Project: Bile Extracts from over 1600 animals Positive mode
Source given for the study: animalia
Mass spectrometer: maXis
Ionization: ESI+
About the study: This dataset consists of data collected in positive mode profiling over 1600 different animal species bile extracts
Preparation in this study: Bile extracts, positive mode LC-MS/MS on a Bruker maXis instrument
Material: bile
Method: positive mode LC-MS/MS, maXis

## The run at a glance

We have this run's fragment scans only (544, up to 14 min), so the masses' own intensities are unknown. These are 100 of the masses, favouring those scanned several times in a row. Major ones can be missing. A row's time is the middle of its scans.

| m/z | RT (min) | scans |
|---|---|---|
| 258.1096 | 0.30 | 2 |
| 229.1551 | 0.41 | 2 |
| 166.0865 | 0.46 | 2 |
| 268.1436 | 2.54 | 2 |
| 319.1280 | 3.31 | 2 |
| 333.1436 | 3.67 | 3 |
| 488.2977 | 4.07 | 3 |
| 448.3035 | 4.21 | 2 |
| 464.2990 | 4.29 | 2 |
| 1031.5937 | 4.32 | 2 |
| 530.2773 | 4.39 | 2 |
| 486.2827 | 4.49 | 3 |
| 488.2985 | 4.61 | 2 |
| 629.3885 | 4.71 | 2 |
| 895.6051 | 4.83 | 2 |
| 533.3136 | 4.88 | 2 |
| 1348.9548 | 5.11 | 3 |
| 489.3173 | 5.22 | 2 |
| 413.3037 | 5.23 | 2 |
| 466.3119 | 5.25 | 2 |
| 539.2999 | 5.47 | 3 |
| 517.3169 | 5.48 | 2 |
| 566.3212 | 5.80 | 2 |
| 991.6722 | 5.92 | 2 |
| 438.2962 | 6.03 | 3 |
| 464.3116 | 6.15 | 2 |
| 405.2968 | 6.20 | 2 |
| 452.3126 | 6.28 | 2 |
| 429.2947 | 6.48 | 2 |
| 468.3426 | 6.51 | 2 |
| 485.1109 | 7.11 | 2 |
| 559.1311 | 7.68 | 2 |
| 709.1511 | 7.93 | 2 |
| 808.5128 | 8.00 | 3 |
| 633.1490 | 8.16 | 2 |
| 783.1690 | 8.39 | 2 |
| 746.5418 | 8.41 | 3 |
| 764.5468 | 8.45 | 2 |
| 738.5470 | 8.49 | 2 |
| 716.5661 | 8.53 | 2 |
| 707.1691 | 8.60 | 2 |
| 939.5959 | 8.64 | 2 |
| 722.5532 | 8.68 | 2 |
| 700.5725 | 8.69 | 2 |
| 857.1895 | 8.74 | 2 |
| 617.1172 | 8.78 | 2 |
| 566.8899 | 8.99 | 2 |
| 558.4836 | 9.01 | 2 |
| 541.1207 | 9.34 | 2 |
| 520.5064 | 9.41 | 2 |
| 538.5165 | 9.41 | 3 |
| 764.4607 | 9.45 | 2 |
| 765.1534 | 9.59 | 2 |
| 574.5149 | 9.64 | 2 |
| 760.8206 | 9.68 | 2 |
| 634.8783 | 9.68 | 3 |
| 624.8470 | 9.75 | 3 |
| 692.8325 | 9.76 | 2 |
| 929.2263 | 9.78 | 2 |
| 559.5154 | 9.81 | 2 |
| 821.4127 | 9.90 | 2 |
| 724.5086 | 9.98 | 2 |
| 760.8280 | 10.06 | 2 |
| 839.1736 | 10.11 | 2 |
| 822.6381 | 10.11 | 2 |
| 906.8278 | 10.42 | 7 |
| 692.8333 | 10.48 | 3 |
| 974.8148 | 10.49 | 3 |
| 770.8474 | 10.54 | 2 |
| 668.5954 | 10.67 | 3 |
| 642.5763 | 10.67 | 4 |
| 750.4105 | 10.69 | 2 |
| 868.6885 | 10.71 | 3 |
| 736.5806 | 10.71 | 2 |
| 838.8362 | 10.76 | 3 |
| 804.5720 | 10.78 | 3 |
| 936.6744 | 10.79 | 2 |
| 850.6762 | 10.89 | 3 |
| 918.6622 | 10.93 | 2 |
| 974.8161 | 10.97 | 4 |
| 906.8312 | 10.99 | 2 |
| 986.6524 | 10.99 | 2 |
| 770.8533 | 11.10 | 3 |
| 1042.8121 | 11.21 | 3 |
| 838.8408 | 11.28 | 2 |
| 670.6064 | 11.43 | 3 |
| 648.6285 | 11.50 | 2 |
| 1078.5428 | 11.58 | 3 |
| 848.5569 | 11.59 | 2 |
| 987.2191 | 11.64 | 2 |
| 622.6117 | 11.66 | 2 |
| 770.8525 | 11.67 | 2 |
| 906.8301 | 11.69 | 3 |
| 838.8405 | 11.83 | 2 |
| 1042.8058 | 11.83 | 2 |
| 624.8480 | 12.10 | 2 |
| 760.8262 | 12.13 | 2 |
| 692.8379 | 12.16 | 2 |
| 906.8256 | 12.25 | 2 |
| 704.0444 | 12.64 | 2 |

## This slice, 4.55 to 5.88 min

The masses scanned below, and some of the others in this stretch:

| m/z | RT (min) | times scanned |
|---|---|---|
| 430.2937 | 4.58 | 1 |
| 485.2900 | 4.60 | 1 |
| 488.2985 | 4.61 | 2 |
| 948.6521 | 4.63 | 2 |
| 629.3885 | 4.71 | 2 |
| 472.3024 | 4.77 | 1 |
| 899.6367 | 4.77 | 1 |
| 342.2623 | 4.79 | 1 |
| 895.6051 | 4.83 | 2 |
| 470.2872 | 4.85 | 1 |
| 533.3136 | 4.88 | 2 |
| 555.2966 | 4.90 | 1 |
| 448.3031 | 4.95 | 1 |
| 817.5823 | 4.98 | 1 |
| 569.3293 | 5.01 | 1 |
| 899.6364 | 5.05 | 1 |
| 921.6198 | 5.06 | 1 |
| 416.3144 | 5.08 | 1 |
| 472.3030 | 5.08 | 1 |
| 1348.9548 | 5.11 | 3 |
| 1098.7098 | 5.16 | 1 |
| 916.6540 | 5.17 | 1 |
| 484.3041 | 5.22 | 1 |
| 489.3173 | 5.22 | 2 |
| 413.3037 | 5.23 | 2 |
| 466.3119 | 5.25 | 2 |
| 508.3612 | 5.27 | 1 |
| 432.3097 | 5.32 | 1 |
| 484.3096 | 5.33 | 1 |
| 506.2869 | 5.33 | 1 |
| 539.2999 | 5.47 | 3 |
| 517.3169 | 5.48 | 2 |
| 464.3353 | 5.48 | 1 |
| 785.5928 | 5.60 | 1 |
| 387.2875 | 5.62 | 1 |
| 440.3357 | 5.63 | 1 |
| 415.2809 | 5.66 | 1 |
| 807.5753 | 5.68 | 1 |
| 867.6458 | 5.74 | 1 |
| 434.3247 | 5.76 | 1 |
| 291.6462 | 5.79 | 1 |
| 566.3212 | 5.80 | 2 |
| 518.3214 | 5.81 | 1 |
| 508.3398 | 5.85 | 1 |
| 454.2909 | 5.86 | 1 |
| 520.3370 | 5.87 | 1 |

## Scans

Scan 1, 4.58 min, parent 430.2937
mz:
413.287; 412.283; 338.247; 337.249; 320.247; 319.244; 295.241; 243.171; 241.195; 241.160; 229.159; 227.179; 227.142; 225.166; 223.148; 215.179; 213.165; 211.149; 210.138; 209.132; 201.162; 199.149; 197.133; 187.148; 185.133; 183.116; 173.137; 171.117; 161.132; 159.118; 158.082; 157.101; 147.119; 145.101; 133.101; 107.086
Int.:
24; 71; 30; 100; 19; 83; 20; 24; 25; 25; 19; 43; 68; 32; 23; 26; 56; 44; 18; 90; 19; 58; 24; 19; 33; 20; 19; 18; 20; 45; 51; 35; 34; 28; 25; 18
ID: Composition C26H40NO4+; not identified further. Estimated probability 1.00. Class: Steroids and steroid derivatives.
Peaks: 412.283 = C26H38NO3+ (loss of H2O) | 338.247 = C23H32NO+ (loss of C3H8O3) | 319.244 = C24H31+ | 295.241 = C22H31+ | 241.195 = C18H25+ | 241.160 = C17H21O+ | 229.159 = C16H21O+ | 227.179 = C17H23+ | 227.142 = C16H19O+ | 225.166 = C17H21+ | 223.148 = C17H19+ | 215.179 = C16H23+ | 213.165 = C16H21+ | 211.149 = C16H19+ | 209.132 = C16H17+ | 201.162 = C15H21+ | 199.149 = C15H19+ | 197.133 = C15H17+ | 187.148 = C14H19+ | 185.133 = C14H17+ | 183.116 = C14H15+ | 171.117 = C13H15+ | 161.132 = C12H17+ | 159.118 = C12H15+ | 158.082 = C7H12NO3+ | 157.101 = C12H13+ | 147.119 = C11H15+ | 145.101 = C11H13+ | 133.101 = C10H13+ | 107.086 = C8H11+

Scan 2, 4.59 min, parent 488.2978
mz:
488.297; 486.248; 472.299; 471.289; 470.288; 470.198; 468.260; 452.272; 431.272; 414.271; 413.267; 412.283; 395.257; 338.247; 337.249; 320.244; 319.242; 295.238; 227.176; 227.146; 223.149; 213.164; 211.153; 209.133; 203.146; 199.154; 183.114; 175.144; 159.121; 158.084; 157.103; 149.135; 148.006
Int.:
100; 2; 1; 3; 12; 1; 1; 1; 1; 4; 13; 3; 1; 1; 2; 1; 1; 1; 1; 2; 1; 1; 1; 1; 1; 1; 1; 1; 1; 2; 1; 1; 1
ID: Composition C26H43NNaO6+; not identified further. Estimated probability 0.99. Class: Steroids and steroid derivatives.
Peaks: 488.297 = C26H43NNaO6+ precursor | 470.288 = C26H41NNaO5+ (loss of H2O) | 431.272 = C24H40NaO5+ (loss of C2H3NO) | 413.267 = C24H38NaO4+ (loss of C2H5NO2) | 337.249 = C22H34NaO+ | 223.149 = C17H19+ | 213.164 = C16H21+ | 209.133 = C16H17+

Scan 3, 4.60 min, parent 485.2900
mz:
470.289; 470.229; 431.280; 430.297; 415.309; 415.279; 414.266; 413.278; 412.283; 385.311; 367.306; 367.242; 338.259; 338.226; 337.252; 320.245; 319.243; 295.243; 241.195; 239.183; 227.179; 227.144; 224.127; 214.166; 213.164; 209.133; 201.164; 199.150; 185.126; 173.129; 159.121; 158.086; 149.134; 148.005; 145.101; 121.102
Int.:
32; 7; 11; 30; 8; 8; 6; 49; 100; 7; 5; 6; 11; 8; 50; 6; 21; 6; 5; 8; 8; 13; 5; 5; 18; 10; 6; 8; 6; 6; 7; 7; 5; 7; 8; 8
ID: Best ion formula, uncertain: C26H45O6S+. This scan alone may not settle the call. Estimated probability 0.75.
Peaks: 415.309 = C23H43O6+ (loss of C3H2S) | 367.306 = C23H43OS+ | 367.242 = C25H35S+ | 337.252 = C24H33O+ | 295.243 = C19H35S+ | 241.195 = C18H25+ | 239.183 = C15H27S+ | 227.179 = C17H23+ | 213.164 = C16H21+ | 209.133 = C16H17+ | 201.164 = C15H21+ | 199.150 = C12H23S+ | 159.121 = C9H19S+ | 149.134 = C11H17+ | 145.101 = C11H13+ | 121.102 = C9H13+

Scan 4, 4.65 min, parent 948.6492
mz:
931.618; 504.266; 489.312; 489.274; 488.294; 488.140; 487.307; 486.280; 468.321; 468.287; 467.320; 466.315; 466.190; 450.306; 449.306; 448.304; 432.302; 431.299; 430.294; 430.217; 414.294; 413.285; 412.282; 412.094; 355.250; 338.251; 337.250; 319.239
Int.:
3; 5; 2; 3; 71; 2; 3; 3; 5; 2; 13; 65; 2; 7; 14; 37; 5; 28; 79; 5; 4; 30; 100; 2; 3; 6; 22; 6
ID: Best ion formula, uncertain: C52H90N3O12+. This ion alone may not settle the call. Estimated probability 0.63.

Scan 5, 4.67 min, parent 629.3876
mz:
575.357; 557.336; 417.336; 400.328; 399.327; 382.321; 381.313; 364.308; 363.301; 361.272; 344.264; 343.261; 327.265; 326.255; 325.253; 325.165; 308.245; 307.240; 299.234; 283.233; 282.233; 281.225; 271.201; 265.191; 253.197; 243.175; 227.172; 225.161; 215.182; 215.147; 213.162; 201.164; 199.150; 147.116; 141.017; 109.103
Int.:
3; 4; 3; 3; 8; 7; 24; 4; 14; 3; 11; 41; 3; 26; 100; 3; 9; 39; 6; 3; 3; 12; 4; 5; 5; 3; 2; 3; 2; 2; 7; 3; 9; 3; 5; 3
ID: Best ion formula, uncertain: C33H57O11+. This scan alone may not settle the call. Estimated probability 0.83.
Peaks: 557.336 = C29H49O10+ (loss of C4H8O) | 399.327 = C27H43O2+ | 343.261 = C23H35O2+ | 325.253 = C23H33O+ | 307.240 = C23H31+ | 299.234 = C21H31O+ | 281.225 = C21H29+ | 253.197 = C19H25+ | 213.162 = C16H21+ | 199.150 = C15H19+ | 141.017 = C6H5O4+

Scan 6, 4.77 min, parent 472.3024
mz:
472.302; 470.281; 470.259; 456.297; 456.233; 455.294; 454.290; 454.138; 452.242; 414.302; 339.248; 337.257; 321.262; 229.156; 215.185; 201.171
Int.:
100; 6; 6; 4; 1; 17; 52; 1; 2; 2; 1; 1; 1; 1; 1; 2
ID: Best ion formula, uncertain: C26H43NNaO5+. Estimated probability 0.56.
Peaks: 472.302 = C26H43NNaO5+ precursor | 454.290 = C26H41NNaO4+ (loss of H2O)

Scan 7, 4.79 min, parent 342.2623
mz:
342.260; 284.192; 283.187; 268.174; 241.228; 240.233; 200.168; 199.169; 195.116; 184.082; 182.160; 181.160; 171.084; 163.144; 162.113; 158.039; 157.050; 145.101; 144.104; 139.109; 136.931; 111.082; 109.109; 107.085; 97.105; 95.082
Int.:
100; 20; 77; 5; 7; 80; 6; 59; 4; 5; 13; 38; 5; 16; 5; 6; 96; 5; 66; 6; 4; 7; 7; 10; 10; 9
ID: Composition C19H36NO4+; not identified further. Estimated probability 0.90. Class: Fatty Acyls.
Peaks: 342.260 = C19H36NO4+ precursor | 283.187 = C16H27O4+ (loss of C3H9N) | 240.233 = C15H30NO+ | 199.169 = C12H23O2+ | 181.160 = C12H21O+ | 162.113 = C7H16NO3+ | 157.050 = C7H9O4+ | 145.101 = C11H13+ | 144.104 = C7H14NO2+ | 111.082 = C7H11O+ | 107.085 = C8H11+

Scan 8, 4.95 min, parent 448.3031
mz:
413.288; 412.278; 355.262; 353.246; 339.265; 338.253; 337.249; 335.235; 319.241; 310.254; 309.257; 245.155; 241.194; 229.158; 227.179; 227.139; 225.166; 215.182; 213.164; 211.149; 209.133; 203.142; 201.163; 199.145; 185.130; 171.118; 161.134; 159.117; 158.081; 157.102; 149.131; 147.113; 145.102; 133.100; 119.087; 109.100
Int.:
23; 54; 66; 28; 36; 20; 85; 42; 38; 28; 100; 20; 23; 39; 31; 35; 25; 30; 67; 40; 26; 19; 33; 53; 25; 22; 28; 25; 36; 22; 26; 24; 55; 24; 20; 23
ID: Composition C26H42NO5+; not identified further. Estimated probability 1.00. Class: Steroids and steroid derivatives.
Peaks: 355.262 = C24H35O2+ (loss of C2H7NO3) | 353.246 = C24H33O2+ | 339.265 = C24H35O+ | 337.249 = C24H33O+ | 335.235 = C24H31O+ | 319.241 = C24H31+ | 310.254 = C22H32N+ | 309.257 = C23H33+ | 245.155 = C16H21O2+ | 241.194 = C18H25+ | 229.158 = C16H21O+ | 227.179 = C17H23+ | 225.166 = C17H21+ | 213.164 = C16H21+ | 211.149 = C16H19+ | 209.133 = C16H17+ | 203.142 = C14H19O+ | 201.163 = C15H21+ | 171.118 = C13H15+ | 161.134 = C12H17+ | 159.117 = C12H15+ | 158.081 = C7H12NO3+ | 157.102 = C12H13+ | 149.131 = C11H17+ | 145.102 = C11H13+ | 133.100 = C10H13+ | 119.087 = C9H11+ | 109.100 = C8H13+

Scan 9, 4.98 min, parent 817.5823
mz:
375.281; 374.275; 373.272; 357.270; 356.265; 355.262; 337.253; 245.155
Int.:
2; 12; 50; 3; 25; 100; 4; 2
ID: Composition C48H81O10+; not identified further. Estimated probability 1.00. Class: Steroids and steroid derivatives.
Peaks: 373.272 = C24H37O3+ | 355.262 = C24H35O2+ | 337.253 = C24H33O+

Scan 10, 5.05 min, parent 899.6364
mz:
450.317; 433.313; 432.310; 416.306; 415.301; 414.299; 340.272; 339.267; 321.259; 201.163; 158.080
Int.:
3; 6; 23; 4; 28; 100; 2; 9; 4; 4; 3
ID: Composition C52H87N2O10+; not identified further. Estimated probability 1.00. Class: Steroids and steroid derivatives.
Peaks: 432.310 = C26H42NO4+ | 414.299 = C26H40NO3+

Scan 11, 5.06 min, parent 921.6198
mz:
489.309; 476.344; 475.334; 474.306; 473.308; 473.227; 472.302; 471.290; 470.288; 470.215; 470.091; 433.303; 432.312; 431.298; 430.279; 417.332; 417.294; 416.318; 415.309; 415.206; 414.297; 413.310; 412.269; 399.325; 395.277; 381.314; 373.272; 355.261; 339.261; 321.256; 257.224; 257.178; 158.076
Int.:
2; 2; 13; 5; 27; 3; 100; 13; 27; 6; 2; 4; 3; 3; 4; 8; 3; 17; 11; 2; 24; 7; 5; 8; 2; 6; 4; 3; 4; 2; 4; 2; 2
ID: Composition C52H86N2NaO10+; not identified further. Estimated probability 0.99. Class: Steroids and steroid derivatives.

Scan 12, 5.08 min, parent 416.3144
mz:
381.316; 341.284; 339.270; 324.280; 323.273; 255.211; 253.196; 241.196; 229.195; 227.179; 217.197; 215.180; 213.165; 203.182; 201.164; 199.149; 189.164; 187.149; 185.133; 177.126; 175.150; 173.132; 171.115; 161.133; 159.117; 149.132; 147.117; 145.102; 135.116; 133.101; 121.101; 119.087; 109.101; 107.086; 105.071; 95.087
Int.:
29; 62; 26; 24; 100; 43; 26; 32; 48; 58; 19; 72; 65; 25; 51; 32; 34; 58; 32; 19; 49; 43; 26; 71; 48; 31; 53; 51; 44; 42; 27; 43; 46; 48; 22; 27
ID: Likely Glycolithocholic acid, CC(CCC(=O)NCC(=O)O)C1CCC2C3CCC4CC(O)CCC4(C)C3CCC12C or a close isomer (C26H43NO4, [M+H-H2O]+). Estimated probability 0.88. Class: Steroids and steroid derivatives.
Candidates, with the chance of each: 0.15 Glycolithocholic acid, CC(CCC(=O)NCC(=O)O)C1CCC2C3CCC4CC(O)CCC4(C)C3CCC12C as [M+H-H2O]+ | 0.03 CC(CCC(=O)NCC(=O)O)C1CCC2C3CCC4CC=CCC4(C)C3CCC12C as [M+H]+ (in silico) | 0.82 not listed
Peaks: 341.284 = C24H37O+ (loss of C2H5NO2) | 339.270 = C24H35O+ (loss of C2H7NO2) | 323.273 = C24H35+ (loss of C2H7NO3) | 255.211 = C19H27+ | 253.196 = C19H25+ | 241.196 = C18H25+ | 229.195 = C17H25+ | 227.179 = C17H23+ | 217.197 = C16H25+ | 215.180 = C16H23+ | 213.165 = C16H21+ | 201.164 = C15H21+ | 199.149 = C15H19+ | 189.164 = C14H21+ | 187.149 = C14H19+ | 185.133 = C14H17+ | 177.126 = C12H17O+ | 175.150 = C13H19+ | 173.132 = C13H17+ | 161.133 = C12H17+ | 159.117 = C12H15+ | 149.132 = C11H17+ | 147.117 = C11H15+ | 145.102 = C11H13+ | 135.116 = C10H15+ | 133.101 = C10H13+ | 121.101 = C9H13+ | 119.087 = C9H11+ | 109.101 = C8H13+ | 107.086 = C8H11+ | 105.071 = C8H9+ | 95.087 = C7H11+

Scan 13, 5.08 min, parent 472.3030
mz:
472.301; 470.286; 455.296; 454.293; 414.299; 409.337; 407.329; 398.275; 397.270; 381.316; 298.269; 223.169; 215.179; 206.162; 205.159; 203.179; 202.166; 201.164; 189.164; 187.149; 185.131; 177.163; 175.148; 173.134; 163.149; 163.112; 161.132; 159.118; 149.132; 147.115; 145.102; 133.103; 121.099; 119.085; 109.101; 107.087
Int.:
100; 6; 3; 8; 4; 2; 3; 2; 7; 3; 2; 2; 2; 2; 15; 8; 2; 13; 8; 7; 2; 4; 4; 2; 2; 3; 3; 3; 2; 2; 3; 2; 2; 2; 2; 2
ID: Likely glycodeoxycholic acid, CC(CCC(=O)NCC(=O)O)C1CCC2C3CCC4CC(O)CCC4(C)C3CC(O)C12C or a close isomer (C26H43NO5, [M+Na]+). Estimated probability 0.85. Class: Steroids and steroid derivatives. This scan alone may not settle the call.
Candidates for C26H43NO5 [M+Na]+, with the chance of each: 0.39 glycodeoxycholic acid, CC(CCC(=O)NCC(=O)O)C1CCC2C3CCC4CC(O)CCC4(C)C3CC(O)C12C | 0.05 Glycoursodeoxycholic acid, CC(CCC(=O)NCC(=O)O)C1CCC2C3C(O)CC4CC(O)CCC4(C)C3CCC12C | 0.56 not listed
Peaks: 472.301 = C26H43NNaO5+ precursor | 454.293 = C26H41NNaO4+ (loss of H2O) | 397.270 = C24H38NaO3+ (loss of C2H5NO2) | 381.316 = C25H42NaO+ (loss of CHNO4) | 205.159 = C14H21O+ | 201.164 = C15H21+ | 189.164 = C14H21+ | 187.149 = C14H19+ | 173.134 = C13H17+ | 163.149 = C12H19+ | 163.112 = C11H15O+ | 161.132 = C12H17+ | 159.118 = C12H15+ | 149.132 = C11H17+ | 145.102 = C11H13+ | 133.103 = C10H13+ | 119.085 = C9H11+ | 109.101 = C8H13+ | 107.087 = C8H11+

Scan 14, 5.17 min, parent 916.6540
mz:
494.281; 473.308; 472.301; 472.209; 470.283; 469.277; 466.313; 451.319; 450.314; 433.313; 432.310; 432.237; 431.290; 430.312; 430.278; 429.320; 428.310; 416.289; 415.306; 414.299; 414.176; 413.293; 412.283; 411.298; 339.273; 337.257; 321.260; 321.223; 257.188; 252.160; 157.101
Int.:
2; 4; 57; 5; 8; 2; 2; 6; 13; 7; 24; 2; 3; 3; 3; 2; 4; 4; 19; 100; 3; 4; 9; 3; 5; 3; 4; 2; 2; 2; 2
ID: Composition C52H90N3O10+; not identified further. This ion alone may not settle the call. Estimated probability 0.93.
Peaks: 416.289 = C24H38N3O3+ | 415.306 = C23H43O6+ | 321.260 = C24H33+

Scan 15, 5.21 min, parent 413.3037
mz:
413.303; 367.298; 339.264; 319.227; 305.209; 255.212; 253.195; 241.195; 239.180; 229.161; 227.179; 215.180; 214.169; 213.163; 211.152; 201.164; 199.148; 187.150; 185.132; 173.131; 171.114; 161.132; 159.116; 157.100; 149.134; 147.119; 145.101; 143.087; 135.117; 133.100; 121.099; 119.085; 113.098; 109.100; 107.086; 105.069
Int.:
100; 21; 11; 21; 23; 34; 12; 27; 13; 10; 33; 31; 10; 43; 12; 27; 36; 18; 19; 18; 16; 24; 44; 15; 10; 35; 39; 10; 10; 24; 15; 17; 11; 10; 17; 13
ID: Level 3: related to the [M+H-2H2O]+ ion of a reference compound, CC(CCC(O)C(C)C(=O)O)C1CCC2C3C(O)CC4CC(O)CCC4(C)C3CCC12C, with -H2 (-2.0157 Da). 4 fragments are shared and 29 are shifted. Ion formula C27H41O3+. The scaffold is a hypothesis.
Peaks: 413.303 = C27H41O3+ precursor | 255.212 = C19H27+ | 253.195 = C19H25+ | 241.195 = C18H25+ | 239.180 = C18H23+ | 227.179 = C17H23+ | 215.180 = C16H23+ | 213.163 = C16H21+ | 201.164 = C15H21+ | 199.148 = C15H19+ | 187.150 = C14H19+ | 185.132 = C14H17+ | 173.131 = C13H17+ | 161.132 = C12H17+ | 159.116 = C12H15+ | 157.100 = C12H13+ | 149.134 = C11H17+ | 147.119 = C11H15+ | 145.101 = C11H13+ | 135.117 = C10H15+ | 133.100 = C10H13+ | 119.085 = C9H11+ | 109.100 = C8H13+ | 107.086 = C8H11+ | 105.069 = C8H9+

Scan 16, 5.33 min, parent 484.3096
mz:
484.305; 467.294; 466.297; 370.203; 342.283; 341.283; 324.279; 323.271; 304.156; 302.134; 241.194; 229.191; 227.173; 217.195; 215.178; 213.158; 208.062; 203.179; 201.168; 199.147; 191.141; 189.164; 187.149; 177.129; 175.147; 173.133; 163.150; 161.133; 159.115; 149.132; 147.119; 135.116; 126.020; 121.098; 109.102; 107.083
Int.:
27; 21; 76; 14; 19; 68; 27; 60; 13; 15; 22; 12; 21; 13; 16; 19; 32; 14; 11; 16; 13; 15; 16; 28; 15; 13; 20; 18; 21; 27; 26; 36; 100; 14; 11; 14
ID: Level 2: Taurolithocholic acid | C26H45NO5S | [M+H]+ | CC(CCC(=O)NCCS(=O)(=O)O)C1CCC2C3CCC4CC(O)CCC4(C)C3CCC12C Stereochemistry is not determined. Belongs to Steroids and steroid derivatives.
Peaks: 484.305 = C26H46NO5S+ precursor | 466.297 = C26H44NO4S+ (loss of H2O) | 370.203 = C19H32NO4S+ | 342.283 = C20H40NOS+ | 341.283 = C24H37O+ | 323.271 = C24H35+ | 304.156 = C14H26NO4S+ | 241.194 = C18H25+ | 217.195 = C16H25+ | 215.178 = C16H23+ | 203.179 = C15H23+ | 201.168 = C12H25S+ | 191.141 = C13H19O+ | 189.164 = C14H21+ | 177.129 = C12H17O+ | 175.147 = C13H19+ | 173.133 = C13H17+ | 163.150 = C12H19+ | 161.133 = C12H17+ | 149.132 = C11H17+ | 147.119 = C8H19S+ | 135.116 = C10H15+ | 109.102 = C8H13+

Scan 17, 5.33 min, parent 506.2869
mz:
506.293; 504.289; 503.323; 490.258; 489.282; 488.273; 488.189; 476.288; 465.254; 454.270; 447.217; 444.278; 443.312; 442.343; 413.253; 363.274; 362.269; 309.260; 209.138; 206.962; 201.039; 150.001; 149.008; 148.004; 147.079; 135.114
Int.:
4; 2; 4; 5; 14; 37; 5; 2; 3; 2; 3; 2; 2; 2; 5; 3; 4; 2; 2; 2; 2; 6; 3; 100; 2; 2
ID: Ion C26H45NNaO5S+, likely [M+Na]+ of C26H45NO5S; structure open. Estimated probability 0.95. Class: Steroids and steroid derivatives.
Candidates for C26H45NO5S [M+Na]+, with the chance of each: 0.08 CC(CCC(=O)NCCS(=O)(=O)O)C1CCC2C3C(O)CC4CCCCC4(C)C3CCC12C | 0.04 CC(CCC(=O)NCCS(=O)(=O)O)C1CCC2C3CCC4CC(O)CCC4(C)C3CC(C)C12 | 0.88 not listed
Peaks: 490.258 = C25H41NNaO5S+ (loss of CH4) | 413.253 = C26H37O2S+ | 150.001 = C7H4NOS+

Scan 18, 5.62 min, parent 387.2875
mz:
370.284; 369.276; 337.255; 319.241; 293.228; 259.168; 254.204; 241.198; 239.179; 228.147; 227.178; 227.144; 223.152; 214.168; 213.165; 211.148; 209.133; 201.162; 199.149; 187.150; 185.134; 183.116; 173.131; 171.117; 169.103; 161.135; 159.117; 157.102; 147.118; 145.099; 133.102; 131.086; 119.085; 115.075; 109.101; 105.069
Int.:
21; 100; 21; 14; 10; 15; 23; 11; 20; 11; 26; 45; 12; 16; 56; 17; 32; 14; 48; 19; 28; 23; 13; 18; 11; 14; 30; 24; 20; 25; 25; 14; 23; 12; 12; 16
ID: Composition C25H39O3+; not identified further. Estimated probability 1.00. Class: Steroids and steroid derivatives.
Peaks: 369.276 = C25H37O2+ (loss of H2O) | 337.255 = C24H33O+ | 319.241 = C24H31+ | 293.228 = C22H29+ | 259.168 = C17H23O2+ | 241.198 = C18H25+ | 239.179 = C18H23+ | 227.178 = C17H23+ | 227.144 = C16H19O+ | 213.165 = C16H21+ | 211.148 = C16H19+ | 209.133 = C16H17+ | 201.162 = C15H21+ | 199.149 = C15H19+ | 187.150 = C14H19+ | 185.134 = C14H17+ | 183.116 = C14H15+ | 173.131 = C13H17+ | 171.117 = C13H15+ | 169.103 = C13H13+ | 159.117 = C12H15+ | 157.102 = C12H13+ | 147.118 = C11H15+ | 133.102 = C10H13+ | 131.086 = C10H11+ | 119.085 = C9H11+ | 115.075 = C6H11O2+ | 109.101 = C8H13+ | 105.069 = C8H9+

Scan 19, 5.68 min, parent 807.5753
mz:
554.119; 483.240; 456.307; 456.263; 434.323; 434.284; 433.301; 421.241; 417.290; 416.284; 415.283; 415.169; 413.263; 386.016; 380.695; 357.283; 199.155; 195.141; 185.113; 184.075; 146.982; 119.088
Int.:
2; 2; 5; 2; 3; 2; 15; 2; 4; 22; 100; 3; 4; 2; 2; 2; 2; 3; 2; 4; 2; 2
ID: Composition C48H80NaO8+; not identified further. Estimated probability 0.93.
Peaks: 413.263 = C24H38NaO4+

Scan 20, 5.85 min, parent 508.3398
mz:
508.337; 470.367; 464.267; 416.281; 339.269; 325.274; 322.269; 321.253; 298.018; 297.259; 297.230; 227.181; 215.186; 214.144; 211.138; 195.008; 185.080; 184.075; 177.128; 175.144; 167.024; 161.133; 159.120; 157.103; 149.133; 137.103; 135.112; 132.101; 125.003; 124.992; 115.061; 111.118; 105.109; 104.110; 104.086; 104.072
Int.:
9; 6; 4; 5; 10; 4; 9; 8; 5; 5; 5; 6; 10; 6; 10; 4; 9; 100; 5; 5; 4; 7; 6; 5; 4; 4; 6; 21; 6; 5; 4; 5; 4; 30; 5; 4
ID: Ion C25H51NO7P+, likely [M+H]+ of C25H50NO7P; structure open. Estimated probability 0.73. Class: Glycerophospholipids.
Peaks: 508.337 = C25H51NO7P+ precursor | 416.281 = C18H43NO7P+ (loss of C7H8) | 325.274 = C20H37O3+ | 321.253 = C17H38O3P+ | 297.259 = C22H33+ | 227.181 = C17H23+ | 214.144 = C11H20NO3+ | 177.128 = C12H17O+ | 161.133 = C12H17+ | 157.103 = C12H13+ | 149.133 = C11H17+ | 132.101 = C6H14NO2+ | 111.118 = C8H15+ | 104.072 = C4H10NO2+

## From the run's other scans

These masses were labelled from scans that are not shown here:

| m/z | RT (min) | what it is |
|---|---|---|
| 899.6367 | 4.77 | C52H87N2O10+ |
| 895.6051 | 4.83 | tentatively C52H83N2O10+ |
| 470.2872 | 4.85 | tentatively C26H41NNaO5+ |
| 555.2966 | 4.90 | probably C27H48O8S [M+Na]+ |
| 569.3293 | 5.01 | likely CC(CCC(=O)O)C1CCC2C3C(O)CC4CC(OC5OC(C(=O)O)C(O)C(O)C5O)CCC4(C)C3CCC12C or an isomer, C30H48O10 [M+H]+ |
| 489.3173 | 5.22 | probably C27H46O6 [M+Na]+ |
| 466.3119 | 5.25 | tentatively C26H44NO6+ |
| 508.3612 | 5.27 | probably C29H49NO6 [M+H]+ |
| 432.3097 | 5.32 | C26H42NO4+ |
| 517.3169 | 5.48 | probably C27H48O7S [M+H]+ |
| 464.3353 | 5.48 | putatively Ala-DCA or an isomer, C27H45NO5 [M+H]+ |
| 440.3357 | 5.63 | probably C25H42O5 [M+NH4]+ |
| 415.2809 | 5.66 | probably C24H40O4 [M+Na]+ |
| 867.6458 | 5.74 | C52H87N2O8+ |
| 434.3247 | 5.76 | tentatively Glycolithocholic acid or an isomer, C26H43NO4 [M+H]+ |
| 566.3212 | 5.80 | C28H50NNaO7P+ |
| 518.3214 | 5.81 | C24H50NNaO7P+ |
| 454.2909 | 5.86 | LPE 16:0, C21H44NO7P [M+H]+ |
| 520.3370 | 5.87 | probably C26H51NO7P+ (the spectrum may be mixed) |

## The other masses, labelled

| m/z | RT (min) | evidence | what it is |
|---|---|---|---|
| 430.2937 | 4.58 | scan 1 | C26H40NO4+ |
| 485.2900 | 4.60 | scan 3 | tentatively C26H45O6S+ |
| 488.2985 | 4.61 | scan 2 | C26H43NNaO6+ |
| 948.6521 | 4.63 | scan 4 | tentatively C52H90N3O12+ |
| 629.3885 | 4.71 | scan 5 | tentatively C33H57O11+ |
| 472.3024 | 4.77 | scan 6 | tentatively C26H43NNaO5+ |
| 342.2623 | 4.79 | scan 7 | C19H36NO4+ |
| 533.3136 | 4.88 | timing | probably [M+H]+ of the molecule that gives 555.2966 (C27H48O8S) |
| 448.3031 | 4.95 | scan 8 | C26H42NO5+ |
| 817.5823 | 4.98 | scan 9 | C48H81O10+ |
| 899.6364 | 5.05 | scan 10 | C52H87N2O10+ |
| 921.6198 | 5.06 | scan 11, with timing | probably [2M+Na]+ of the molecule that gives 472.3030 (likely glycodeoxycholic acid or an isomer) |
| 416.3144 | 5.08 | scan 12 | likely Glycolithocholic acid or an isomer, C26H43NO4 [M+H-H2O]+ |
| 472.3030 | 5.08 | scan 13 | likely glycodeoxycholic acid or an isomer, C26H43NO5 [M+Na]+ |
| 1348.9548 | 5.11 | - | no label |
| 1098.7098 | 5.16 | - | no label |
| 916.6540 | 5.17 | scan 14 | probably C52H90N3O10+ |
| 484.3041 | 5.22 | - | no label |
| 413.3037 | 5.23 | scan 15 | C27H41O3+ |
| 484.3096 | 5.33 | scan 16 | putatively Taurolithocholic acid, C26H45NO5S [M+H]+ |
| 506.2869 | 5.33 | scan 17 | probably C26H45NO5S [M+Na]+ |
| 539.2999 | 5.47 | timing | probably [M+Na]+ of the molecule that gives 517.3169 (C27H48O7S) |
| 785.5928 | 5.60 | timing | probably [2M+H]+ of the molecule that gives 415.2809 (C24H40O4) |
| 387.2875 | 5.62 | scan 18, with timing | probably [M+H-2H2O]+ of the molecule that gives 440.3357 (C25H42O5) |
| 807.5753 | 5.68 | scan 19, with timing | probably [2M+Na]+ of the molecule that gives 415.2809 (C24H40O4) |
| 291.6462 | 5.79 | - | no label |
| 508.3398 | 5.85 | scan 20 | probably C25H50NO7P [M+H]+ |

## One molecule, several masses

- At 4.90 min, 2 masses probably come from one molecule, C27H48O8S: 555.2966 [M+Na]+ and 533.3136 [M+H]+.
- At 5.08 min, 2 masses probably come from one molecule, likely glycodeoxycholic acid or an isomer (C26H43NO5): 472.3030 [M+Na]+ and 921.6198 [2M+Na]+.
- At 5.48 min, 2 masses probably come from one molecule, C27H48O7S: 517.3169 [M+H]+ and 539.2999 [M+Na]+.
- At 5.63 min, 2 masses probably come from one molecule, C25H42O5: 440.3357 [M+NH4]+ and 387.2875 [M+H-2H2O]+.
- At 5.66 min, 3 masses probably come from one molecule, C24H40O4: 415.2809 [M+Na]+, 785.5928 [2M+H]+ and 807.5753 [2M+Na]+.